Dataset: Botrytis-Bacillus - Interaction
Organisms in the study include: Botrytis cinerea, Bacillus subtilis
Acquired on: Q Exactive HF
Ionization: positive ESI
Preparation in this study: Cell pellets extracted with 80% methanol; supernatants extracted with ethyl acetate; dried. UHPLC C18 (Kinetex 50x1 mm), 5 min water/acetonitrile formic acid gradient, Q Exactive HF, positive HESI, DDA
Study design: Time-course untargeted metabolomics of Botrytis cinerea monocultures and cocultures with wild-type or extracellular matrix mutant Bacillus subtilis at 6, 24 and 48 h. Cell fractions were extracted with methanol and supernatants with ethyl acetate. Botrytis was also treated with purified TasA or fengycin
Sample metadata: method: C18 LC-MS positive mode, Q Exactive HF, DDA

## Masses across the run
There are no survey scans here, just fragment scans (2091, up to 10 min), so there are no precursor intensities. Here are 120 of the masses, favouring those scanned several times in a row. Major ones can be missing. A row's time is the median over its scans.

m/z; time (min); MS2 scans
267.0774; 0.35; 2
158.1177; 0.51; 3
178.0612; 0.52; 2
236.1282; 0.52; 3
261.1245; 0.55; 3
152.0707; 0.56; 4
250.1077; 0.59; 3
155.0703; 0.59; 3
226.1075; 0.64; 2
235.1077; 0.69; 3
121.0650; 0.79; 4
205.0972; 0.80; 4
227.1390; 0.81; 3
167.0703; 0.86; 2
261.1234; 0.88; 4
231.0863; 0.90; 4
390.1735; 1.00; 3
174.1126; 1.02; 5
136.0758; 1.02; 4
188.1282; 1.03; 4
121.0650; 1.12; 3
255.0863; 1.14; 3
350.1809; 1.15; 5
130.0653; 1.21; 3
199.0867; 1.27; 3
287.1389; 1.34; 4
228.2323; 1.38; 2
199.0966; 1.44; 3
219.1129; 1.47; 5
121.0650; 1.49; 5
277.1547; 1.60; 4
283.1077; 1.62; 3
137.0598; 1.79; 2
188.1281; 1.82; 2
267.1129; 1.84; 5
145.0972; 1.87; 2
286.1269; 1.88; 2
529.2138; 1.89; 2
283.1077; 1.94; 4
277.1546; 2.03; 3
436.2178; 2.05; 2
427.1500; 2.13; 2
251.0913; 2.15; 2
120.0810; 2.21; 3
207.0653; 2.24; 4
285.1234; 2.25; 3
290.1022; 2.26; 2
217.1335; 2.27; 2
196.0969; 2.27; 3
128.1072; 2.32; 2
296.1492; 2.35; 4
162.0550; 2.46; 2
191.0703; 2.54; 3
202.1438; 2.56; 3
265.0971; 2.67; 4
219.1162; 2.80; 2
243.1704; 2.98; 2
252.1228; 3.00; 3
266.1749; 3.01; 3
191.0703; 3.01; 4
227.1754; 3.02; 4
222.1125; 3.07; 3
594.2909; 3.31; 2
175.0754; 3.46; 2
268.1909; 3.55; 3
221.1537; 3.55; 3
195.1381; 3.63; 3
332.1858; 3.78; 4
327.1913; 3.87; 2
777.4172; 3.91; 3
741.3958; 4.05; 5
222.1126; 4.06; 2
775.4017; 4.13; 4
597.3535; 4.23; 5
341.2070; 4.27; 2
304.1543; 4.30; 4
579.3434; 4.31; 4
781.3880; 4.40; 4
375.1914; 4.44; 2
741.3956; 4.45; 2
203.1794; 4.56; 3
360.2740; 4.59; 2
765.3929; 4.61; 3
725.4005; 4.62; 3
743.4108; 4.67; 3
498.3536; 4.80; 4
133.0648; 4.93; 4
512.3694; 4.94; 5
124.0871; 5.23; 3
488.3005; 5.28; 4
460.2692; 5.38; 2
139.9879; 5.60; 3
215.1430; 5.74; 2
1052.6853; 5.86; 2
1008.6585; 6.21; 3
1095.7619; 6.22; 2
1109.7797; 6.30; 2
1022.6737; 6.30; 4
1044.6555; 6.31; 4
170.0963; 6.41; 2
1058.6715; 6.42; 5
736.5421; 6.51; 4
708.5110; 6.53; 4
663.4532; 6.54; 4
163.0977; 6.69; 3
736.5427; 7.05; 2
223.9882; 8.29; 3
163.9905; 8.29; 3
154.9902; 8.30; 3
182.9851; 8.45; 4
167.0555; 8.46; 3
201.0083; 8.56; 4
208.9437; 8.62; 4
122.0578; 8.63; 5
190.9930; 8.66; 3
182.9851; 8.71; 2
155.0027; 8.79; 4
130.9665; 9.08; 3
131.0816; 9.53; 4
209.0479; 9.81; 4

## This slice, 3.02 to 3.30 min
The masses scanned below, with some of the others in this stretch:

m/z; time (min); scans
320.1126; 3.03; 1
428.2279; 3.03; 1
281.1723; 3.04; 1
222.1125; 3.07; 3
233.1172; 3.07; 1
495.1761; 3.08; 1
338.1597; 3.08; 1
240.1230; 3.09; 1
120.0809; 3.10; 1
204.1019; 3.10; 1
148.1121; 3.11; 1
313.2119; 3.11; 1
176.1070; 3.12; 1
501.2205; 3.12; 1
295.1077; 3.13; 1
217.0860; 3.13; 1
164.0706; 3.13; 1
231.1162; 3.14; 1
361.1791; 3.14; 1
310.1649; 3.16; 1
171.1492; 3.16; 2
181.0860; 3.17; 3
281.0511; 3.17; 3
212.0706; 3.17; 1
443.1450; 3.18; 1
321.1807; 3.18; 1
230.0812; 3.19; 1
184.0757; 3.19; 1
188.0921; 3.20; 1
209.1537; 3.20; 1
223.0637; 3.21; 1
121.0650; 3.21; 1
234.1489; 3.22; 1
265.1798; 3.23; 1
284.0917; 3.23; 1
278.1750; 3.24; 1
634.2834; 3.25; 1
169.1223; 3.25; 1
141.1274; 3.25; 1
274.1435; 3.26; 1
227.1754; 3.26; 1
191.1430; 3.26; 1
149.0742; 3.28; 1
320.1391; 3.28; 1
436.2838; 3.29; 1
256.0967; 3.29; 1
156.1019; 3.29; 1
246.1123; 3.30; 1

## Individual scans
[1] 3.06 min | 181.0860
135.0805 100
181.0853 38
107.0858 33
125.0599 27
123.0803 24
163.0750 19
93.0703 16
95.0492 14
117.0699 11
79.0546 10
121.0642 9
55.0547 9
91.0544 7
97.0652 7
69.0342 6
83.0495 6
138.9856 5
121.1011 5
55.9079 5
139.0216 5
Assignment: The ion is C10H13O3+.
Peak formulas, by exact mass: 55.0547 C4H7+; 69.0342 C4H5O+; 79.0546 C6H7+; 83.0495 C5H7O+ (loss of C5H6O2); 91.0544 C7H7+ (loss of C3H6O3); 93.0703 C7H9+ (loss of C3H4O3); 95.0492 C6H7O+ (loss of C4H6O2); 97.0652 C6H9O+ (loss of C4H4O2); 107.0858 C8H11+ (loss of C2H2O3); 117.0699 C9H9+ (loss of CH2O2 + H2O); 121.0642 C8H9O+ (loss of C2H4O2); 123.0803 C8H11O+ (loss of C2H2O2); 125.0599 C7H9O2+ (loss of C3H4O); 135.0805 C9H11O+ (loss of CH2O2); 163.0750 C10H11O2+ (loss of H2O); 181.0853 C10H13O3+ precursor

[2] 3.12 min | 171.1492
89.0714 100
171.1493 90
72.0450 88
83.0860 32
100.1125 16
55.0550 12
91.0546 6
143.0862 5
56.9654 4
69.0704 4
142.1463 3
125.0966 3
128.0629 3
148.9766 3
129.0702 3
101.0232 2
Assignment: Likely formula C9H18N2O ([M+H]+, ion C9H19N2O+).
Peak formulas, by exact mass: 55.0550 C4H7+; 69.0704 C5H9+; 72.0450 C3H6NO+ (loss of C6H13N); 83.0860 C6H11+ (loss of C3H8N2O); 89.0714 C3H9N2O+ (loss of C6H10); 91.0546 C7H7+; 100.1125 C6H14N+ (loss of C3H5NO); 171.1493 C9H19N2O+ precursor
Candidates for C9H18N2O [M+H]+, with the chance of each: 3-Cyclohexyl-1,1-dimethylurea, CN(C)C(=O)NC1CCCCC1 (27%); none of these (73%)

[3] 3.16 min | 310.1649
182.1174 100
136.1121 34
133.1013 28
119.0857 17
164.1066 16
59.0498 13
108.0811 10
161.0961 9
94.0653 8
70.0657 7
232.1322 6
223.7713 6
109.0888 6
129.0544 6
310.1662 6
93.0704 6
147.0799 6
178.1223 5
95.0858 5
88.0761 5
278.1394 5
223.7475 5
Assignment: The ion is C16H24NO5+.
Peak formulas, by exact mass: 59.0498 C3H7O+; 70.0657 C4H8N+; 88.0761 C4H10NO+; 93.0704 C7H9+; 94.0653 C6H8N+; 95.0858 C7H11+; 108.0811 C7H10N+; 119.0857 C9H11+; 129.0544 C6H9O3+; 133.1013 C10H13+; 136.1121 C9H14N+; 147.0799 C10H11O+; 161.0961 C11H13O+; 164.1066 C10H14NO+; 178.1223 C11H16NO+; 182.1174 C10H16NO2+; 278.1394 C15H20NO4+ (loss of CH4O); 310.1662 C16H24NO5+ precursor

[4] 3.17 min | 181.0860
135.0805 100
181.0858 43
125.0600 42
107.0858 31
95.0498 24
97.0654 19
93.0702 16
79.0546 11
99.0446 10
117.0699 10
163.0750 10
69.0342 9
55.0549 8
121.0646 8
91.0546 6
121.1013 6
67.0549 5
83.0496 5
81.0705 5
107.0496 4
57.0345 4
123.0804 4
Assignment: The ion is C10H13O3+.
Peak formulas, by exact mass: 55.0549 C4H7+; 67.0549 C5H7+; 69.0342 C4H5O+; 79.0546 C6H7+; 81.0705 C6H9+; 83.0496 C5H7O+ (loss of C5H6O2); 91.0546 C7H7+ (loss of C3H6O3); 93.0702 C7H9+ (loss of C3H4O3); 95.0498 C6H7O+ (loss of C4H6O2); 97.0654 C6H9O+ (loss of C4H4O2); 99.0446 C5H7O2+ (loss of C5H6O); 107.0496 C7H7O+ (loss of C3H6O2); 107.0858 C8H11+ (loss of C2H2O3); 117.0699 C9H9+ (loss of CH2O2 + H2O); 121.0646 C8H9O+ (loss of C2H4O2); 125.0600 C7H9O2+ (loss of C3H4O); 135.0805 C9H11O+ (loss of CH2O2); 163.0750 C10H11O2+ (loss of H2O); 181.0858 C10H13O3+ precursor

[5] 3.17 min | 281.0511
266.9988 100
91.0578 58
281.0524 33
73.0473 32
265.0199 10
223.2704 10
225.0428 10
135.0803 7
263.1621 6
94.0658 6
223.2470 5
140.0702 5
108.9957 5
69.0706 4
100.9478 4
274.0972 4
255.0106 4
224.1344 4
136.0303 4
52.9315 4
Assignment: Reads as siloxane background ion.

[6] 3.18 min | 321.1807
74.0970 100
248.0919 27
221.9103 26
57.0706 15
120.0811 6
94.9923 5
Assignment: Likely formula C17H24N2O4 ([M+H]+, ion C17H25N2O4+).
Peak formulas, by exact mass: 57.0706 C4H9+; 74.0970 C4H12N+; 120.0811 C8H10N+; 248.0919 C13H14NO4+ (loss of C4H11N)

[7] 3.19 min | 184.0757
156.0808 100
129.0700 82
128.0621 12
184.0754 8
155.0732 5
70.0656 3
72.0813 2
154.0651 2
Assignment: The ion is C12H10NO+.
Peak formulas, by exact mass: 128.0621 C10H8+•; 129.0700 C10H9+ (loss of C2HNO); 156.0808 C11H10N+ (loss of CO); 184.0754 C12H10NO+ precursor

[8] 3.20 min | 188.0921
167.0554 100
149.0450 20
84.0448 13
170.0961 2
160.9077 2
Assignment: Reads as siloxane background ion.

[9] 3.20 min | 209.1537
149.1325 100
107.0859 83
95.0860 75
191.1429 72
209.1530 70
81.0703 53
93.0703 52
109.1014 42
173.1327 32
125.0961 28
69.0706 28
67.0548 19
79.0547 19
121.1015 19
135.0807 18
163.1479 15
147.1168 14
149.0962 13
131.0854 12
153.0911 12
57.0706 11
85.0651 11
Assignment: The ion is C13H21O2+.
Peak formulas, by exact mass: 57.0706 C4H9+; 67.0548 C5H7+; 69.0706 C5H9+; 79.0547 C6H7+; 81.0703 C6H9+; 85.0651 C5H9O+; 93.0703 C7H9+; 95.0860 C7H11+; 107.0859 C8H11+; 109.1014 C8H13+; 121.1015 C9H13+ (loss of C4H8O2); 125.0961 C8H13O+ (loss of C5H8O); 131.0854 C10H11+; 135.0807 C9H11O+ (loss of C4H10O); 147.1168 C11H15+ (loss of C2H6O2); 149.0962 C10H13O+ (loss of C3H8O); 149.1325 C11H17+ (loss of C2H4O2); 153.0911 C9H13O2+ (loss of C4H8); 163.1479 C12H19+ (loss of CH2O2); 173.1327 C13H17+ (loss of 2 H2O); 191.1429 C13H19O+ (loss of H2O); 209.1530 C13H21O2+ precursor

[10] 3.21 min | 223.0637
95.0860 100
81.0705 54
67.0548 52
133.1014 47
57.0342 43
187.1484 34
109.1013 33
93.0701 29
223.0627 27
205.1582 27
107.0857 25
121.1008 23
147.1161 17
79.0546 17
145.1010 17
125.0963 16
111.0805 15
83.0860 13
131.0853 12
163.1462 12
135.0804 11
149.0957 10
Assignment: By mass alone: 135.0804 C9H11O+, 131.0853 C10H11+, 125.0963 C8H13O+, 111.0805 C7H11O+, 107.0857 C8H11+, 95.0860 C7H11+, 93.0701 C7H9+, 83.0860 C6H11+, 81.0705 C6H9+, 79.0546 C6H7+, 67.0548 C5H7+, 57.0342 C3H5O+. Formula: undetermined. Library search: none.

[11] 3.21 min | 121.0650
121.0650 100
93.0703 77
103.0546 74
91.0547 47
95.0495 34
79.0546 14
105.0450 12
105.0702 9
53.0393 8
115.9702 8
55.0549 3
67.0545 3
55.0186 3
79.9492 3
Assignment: The ion is C8H9O+.
Peak formulas, by exact mass: 53.0393 C4H5+ (loss of C4H4O); 55.0549 C4H7+ (loss of C4H2O); 67.0545 C5H7+ (loss of C3H2O); 79.0546 C6H7+ (loss of C2H2O); 91.0547 C7H7+ (loss of CH2O); 93.0703 C7H9+ (loss of CO); 95.0495 C6H7O+ (loss of C2H2); 103.0546 C8H7+ (loss of H2O); 121.0650 C8H9O+ precursor

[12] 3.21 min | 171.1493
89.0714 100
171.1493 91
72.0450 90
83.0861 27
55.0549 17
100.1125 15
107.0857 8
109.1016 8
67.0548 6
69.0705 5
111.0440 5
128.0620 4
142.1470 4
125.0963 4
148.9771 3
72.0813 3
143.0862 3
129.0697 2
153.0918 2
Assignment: Likely formula C9H18N2O ([M+H]+, ion C9H19N2O+).
Peak formulas, by exact mass: 55.0549 C4H7+; 67.0548 C5H7+; 69.0705 C5H9+; 72.0450 C3H6NO+ (loss of C6H13N); 83.0861 C6H11+ (loss of C3H8N2O); 89.0714 C3H9N2O+ (loss of C6H10); 100.1125 C6H14N+ (loss of C3H5NO); 107.0857 C8H11+; 109.1016 C8H13+ (loss of CH6N2O); 171.1493 C9H19N2O+ precursor
Candidates for C9H18N2O [M+H]+, with the chance of each: 3-Cyclohexyl-1,1-dimethylurea, CN(C)C(=O)NC1CCCCC1 (49%); none of these (51%)

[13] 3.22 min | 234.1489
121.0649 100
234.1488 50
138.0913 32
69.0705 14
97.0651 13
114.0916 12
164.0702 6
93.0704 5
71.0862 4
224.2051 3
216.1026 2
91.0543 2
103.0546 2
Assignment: The ion is C14H20NO2+.
Peak formulas, by exact mass: 69.0705 C5H9+; 71.0862 C5H11+; 93.0704 C7H9+; 97.0651 C6H9O+; 114.0916 C6H12NO+; 121.0649 C8H9O+; 138.0913 C8H12NO+ (loss of C6H8O); 164.0702 C9H10NO2+ (loss of C5H10); 234.1488 C14H20NO2+ precursor

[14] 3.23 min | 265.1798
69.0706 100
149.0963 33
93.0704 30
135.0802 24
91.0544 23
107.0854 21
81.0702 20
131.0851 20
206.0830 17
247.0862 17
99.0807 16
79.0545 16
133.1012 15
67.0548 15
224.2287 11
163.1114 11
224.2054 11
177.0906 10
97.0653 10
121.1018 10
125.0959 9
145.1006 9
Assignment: The ion is C16H25O3+.
Peak formulas, by exact mass: 67.0548 C5H7+; 69.0706 C5H9+; 79.0545 C6H7+; 81.0702 C6H9+; 91.0544 C7H7+; 93.0704 C7H9+; 97.0653 C6H9O+; 99.0807 C6H11O+; 107.0854 C8H11+; 121.1018 C9H13+; 125.0959 C8H13O+; 131.0851 C10H11+; 133.1012 C10H13+; 135.0802 C9H11O+; 145.1006 C11H13+; 149.0963 C10H13O+; 163.1114 C11H15O+; 177.0906 C11H13O2+ (loss of C5H12O)

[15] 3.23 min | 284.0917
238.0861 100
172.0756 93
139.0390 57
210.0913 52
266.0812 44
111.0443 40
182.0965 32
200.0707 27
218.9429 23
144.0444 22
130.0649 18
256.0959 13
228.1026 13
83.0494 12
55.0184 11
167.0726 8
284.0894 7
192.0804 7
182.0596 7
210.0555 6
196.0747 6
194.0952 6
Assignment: Likely formula C16H13NO4 ([M+H]+, ion C16H14NO4+).
Peak formulas, by exact mass: 55.0184 C3H3O+; 83.0494 C5H7O+; 111.0443 C6H7O2+; 130.0649 C9H8N+; 139.0390 C7H7O3+; 144.0444 C9H6NO+; 172.0756 C11H10NO+; 182.0596 C12H8NO+; 182.0965 C13H12N+; 192.0804 C14H10N+ (loss of C2H4O4); 200.0707 C12H10NO2+ (loss of C4H4O2); 210.0555 C13H8NO2+ (loss of C3H6O2); 210.0913 C14H12NO+ (loss of C2H2O3); 228.1026 C14H14NO2+ (loss of C2O2); 238.0861 C15H12NO2+ (loss of CH2O2); 266.0812 C16H12NO3+ (loss of H2O); 284.0894 C16H14NO4+ precursor

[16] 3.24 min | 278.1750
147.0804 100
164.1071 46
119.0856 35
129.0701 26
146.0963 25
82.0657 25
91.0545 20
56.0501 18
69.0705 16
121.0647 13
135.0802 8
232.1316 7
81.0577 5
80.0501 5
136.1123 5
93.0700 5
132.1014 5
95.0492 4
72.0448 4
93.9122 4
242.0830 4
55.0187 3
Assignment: The ion is C16H24NO3+.
Peak formulas, by exact mass: 56.0501 C3H6N+; 69.0705 C5H9+; 72.0448 C3H6NO+; 80.0501 C5H6N+; 82.0657 C5H8N+; 91.0545 C7H7+; 93.0700 C7H9+; 95.0492 C6H7O+; 119.0856 C9H11+; 121.0647 C8H9O+; 129.0701 C10H9+; 132.1014 C6H14NO2+; 135.0802 C9H11O+; 136.1123 C9H14N+; 146.0963 C10H12N+; 147.0804 C10H11O+; 164.1071 C10H14NO+

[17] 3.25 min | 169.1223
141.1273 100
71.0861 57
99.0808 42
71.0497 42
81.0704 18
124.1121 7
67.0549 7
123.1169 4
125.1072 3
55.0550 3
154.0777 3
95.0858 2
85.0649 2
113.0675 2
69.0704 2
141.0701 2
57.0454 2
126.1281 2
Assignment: The ion is C10H17O2+.
Peak formulas, by exact mass: 67.0549 C5H7+; 71.0497 C4H7O+ (loss of C6H10O); 71.0861 C5H11+ (loss of C5H6O2); 81.0704 C6H9+ (loss of C4H8O2); 99.0808 C6H11O+ (loss of C4H6O); 141.1273 C9H17O+ (loss of CO)

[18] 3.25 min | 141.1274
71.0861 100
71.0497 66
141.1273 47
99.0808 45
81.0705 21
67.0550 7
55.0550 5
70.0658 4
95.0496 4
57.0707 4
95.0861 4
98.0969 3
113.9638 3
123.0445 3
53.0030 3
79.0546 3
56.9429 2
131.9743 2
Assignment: The ion is C9H17O+. May be an in-source fragment.
Peak formulas, by exact mass: 55.0550 C4H7+ (loss of C5H10O); 57.0707 C4H9+ (loss of C5H8O); 67.0550 C5H7+ (loss of C4H10O); 71.0497 C4H7O+ (loss of C5H10); 71.0861 C5H11+ (loss of C4H6O); 81.0705 C6H9+ (loss of C3H8O); 99.0808 C6H11O+ (loss of C3H6); 141.1273 C9H17O+ precursor

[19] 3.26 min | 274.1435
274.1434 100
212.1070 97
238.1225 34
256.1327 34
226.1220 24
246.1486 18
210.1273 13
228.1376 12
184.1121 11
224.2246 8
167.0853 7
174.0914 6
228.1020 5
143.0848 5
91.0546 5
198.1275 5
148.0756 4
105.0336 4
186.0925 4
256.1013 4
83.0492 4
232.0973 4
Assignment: The ion is C16H20NO3+.
Peak formulas, by exact mass: 91.0546 C7H7+; 105.0336 C7H5O+; 143.0848 C11H11+; 148.0756 C9H10NO+; 167.0853 C13H11+; 174.0914 C11H12NO+; 184.1121 C13H14N+ (loss of C3H6O3); 186.0925 C12H12NO+ (loss of C4H8O2); 198.1275 C14H16N+ (loss of C2H4O3); 210.1273 C15H16N+ (loss of CH2O2 + H2O); 212.1070 C14H14NO+ (loss of C2H6O2); 228.1020 C14H14NO2+ (loss of C2H6O); 238.1225 C16H16NO+ (loss of 2 H2O); 246.1486 C15H20NO2+ (loss of CO); 256.1327 C16H18NO2+ (loss of H2O); 274.1434 C16H20NO3+ precursor

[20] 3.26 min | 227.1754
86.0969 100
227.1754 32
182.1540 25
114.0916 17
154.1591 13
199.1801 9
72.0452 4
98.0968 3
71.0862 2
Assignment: The ion is C12H23N2O2+.
Peak formulas, by exact mass: 72.0452 C3H6NO+; 86.0969 C5H12N+; 114.0916 C6H12NO+; 154.1591 C10H20N+ (loss of C2H3NO2); 182.1540 C11H20NO+ (loss of CH3NO); 199.1801 C11H23N2O+ (loss of CO); 227.1754 C12H23N2O2+ precursor

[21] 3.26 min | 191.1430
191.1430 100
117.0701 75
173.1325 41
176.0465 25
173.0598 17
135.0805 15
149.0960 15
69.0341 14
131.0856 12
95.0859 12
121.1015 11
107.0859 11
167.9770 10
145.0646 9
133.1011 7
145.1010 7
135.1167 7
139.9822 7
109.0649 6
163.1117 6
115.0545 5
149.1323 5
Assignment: The ion is C13H19O+.
Peak formulas, by exact mass: 69.0341 C4H5O+; 95.0859 C7H11+ (loss of C6H8O); 107.0859 C8H11+ (loss of C5H8O); 109.0649 C7H9O+ (loss of C6H10); 117.0701 C9H9+ (loss of C4H10O); 121.1015 C9H13+ (loss of C4H6O); 131.0856 C10H11+ (loss of C3H8O); 133.1011 C10H13+ (loss of C3H6O); 135.0805 C9H11O+ (loss of C4H8); 135.1167 C10H15+ (loss of C3H4O); 145.1010 C11H13+ (loss of C2H6O); 149.0960 C10H13O+ (loss of C3H6); 149.1323 C11H17+ (loss of C2H2O); 163.1117 C11H15O+ (loss of C2H4); 173.1325 C13H17+ (loss of H2O); 191.1430 C13H19O+ precursor
Candidates for C13H18O [M+H]+, with the chance of each: Damascenone, CC=CC(=O)C1=C(C)C=CCC1(C)C (27%); 4-[(E)-but-2-enylidene]-3,5,5-trimethylcyclohex-2-en-1-one, CC=CC=C1C(C)=CC(=O)CC1(C)C (14%); 4,8,8a-trimethyl-1,4a,5,6-tetrahydronaphthalen-2-one, CC1=CC(=O)CC2(C)C(C)=CCCC12 (4%); none of these (55%)

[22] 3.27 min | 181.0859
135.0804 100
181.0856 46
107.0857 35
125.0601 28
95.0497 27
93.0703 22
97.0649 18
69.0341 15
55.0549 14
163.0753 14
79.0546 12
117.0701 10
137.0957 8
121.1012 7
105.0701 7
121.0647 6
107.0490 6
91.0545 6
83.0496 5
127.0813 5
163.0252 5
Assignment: The ion is C10H13O3+.
Peak formulas, by exact mass: 55.0549 C4H7+; 69.0341 C4H5O+; 79.0546 C6H7+; 83.0496 C5H7O+ (loss of C5H6O2); 91.0545 C7H7+ (loss of C3H6O3); 93.0703 C7H9+ (loss of C3H4O3); 95.0497 C6H7O+ (loss of C4H6O2); 97.0649 C6H9O+ (loss of C4H4O2); 105.0701 C8H9+ (loss of C2H4O3); 107.0490 C7H7O+ (loss of C3H6O2); 107.0857 C8H11+ (loss of C2H2O3); 117.0701 C9H9+ (loss of CH2O2 + H2O); 121.0647 C8H9O+ (loss of C2H4O2); 125.0601 C7H9O2+ (loss of C3H4O); 135.0804 C9H11O+ (loss of CH2O2); 137.0957 C9H13O+ (loss of CO2); 163.0753 C10H11O2+ (loss of H2O); 181.0856 C10H13O3+ precursor

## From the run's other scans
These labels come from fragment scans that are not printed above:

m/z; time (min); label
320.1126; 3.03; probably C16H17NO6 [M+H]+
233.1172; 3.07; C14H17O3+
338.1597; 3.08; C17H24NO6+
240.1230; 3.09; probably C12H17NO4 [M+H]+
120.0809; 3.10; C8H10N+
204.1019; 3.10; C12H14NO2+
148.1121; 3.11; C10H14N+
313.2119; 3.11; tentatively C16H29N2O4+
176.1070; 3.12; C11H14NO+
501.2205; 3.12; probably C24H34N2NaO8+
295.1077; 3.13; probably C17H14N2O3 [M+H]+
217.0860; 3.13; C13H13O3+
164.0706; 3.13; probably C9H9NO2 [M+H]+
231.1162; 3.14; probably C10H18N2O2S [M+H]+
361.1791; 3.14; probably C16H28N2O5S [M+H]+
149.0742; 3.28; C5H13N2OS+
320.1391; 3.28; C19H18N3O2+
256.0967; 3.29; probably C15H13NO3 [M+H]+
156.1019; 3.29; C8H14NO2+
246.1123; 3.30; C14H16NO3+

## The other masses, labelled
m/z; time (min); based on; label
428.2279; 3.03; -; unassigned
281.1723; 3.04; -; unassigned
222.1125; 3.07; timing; probably [M+H-H2O]+ of the molecule that gives 240.1230 (C12H17NO4)
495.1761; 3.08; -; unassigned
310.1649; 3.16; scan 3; C16H24NO5+
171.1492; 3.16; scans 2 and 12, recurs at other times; probably C9H18N2O [M+H]+ (perhaps background, or a peak's tail)
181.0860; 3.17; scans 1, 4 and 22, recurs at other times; C10H13O3+ (perhaps background, or a peak's tail)
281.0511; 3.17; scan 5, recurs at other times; probably a siloxane background ion (perhaps background, or a peak's tail)
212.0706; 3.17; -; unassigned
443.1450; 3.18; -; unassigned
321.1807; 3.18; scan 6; probably C17H24N2O4 [M+H]+
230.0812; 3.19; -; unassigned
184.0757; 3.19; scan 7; C12H10NO+
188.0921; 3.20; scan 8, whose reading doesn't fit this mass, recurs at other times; unassigned (perhaps background, or a peak's tail)
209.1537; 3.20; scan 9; C13H21O2+
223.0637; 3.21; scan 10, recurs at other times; unassigned (perhaps background, or a peak's tail)
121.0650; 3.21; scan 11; C8H9O+
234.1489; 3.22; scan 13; C14H20NO2+
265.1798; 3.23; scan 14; C16H25O3+
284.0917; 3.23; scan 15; probably C16H13NO4 [M+H]+
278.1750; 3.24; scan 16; C16H24NO3+
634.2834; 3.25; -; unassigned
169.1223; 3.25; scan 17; C10H17O2+
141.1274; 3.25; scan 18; C9H17O+
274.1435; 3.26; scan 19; C16H20NO3+
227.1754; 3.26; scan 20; C12H23N2O2+
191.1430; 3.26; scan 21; C13H19O+
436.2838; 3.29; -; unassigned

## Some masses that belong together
- At 3.09 min, 2 masses probably come from one molecule, C12H17NO4: 240.1230 [M+H]+ and 222.1125 [M+H-H2O]+.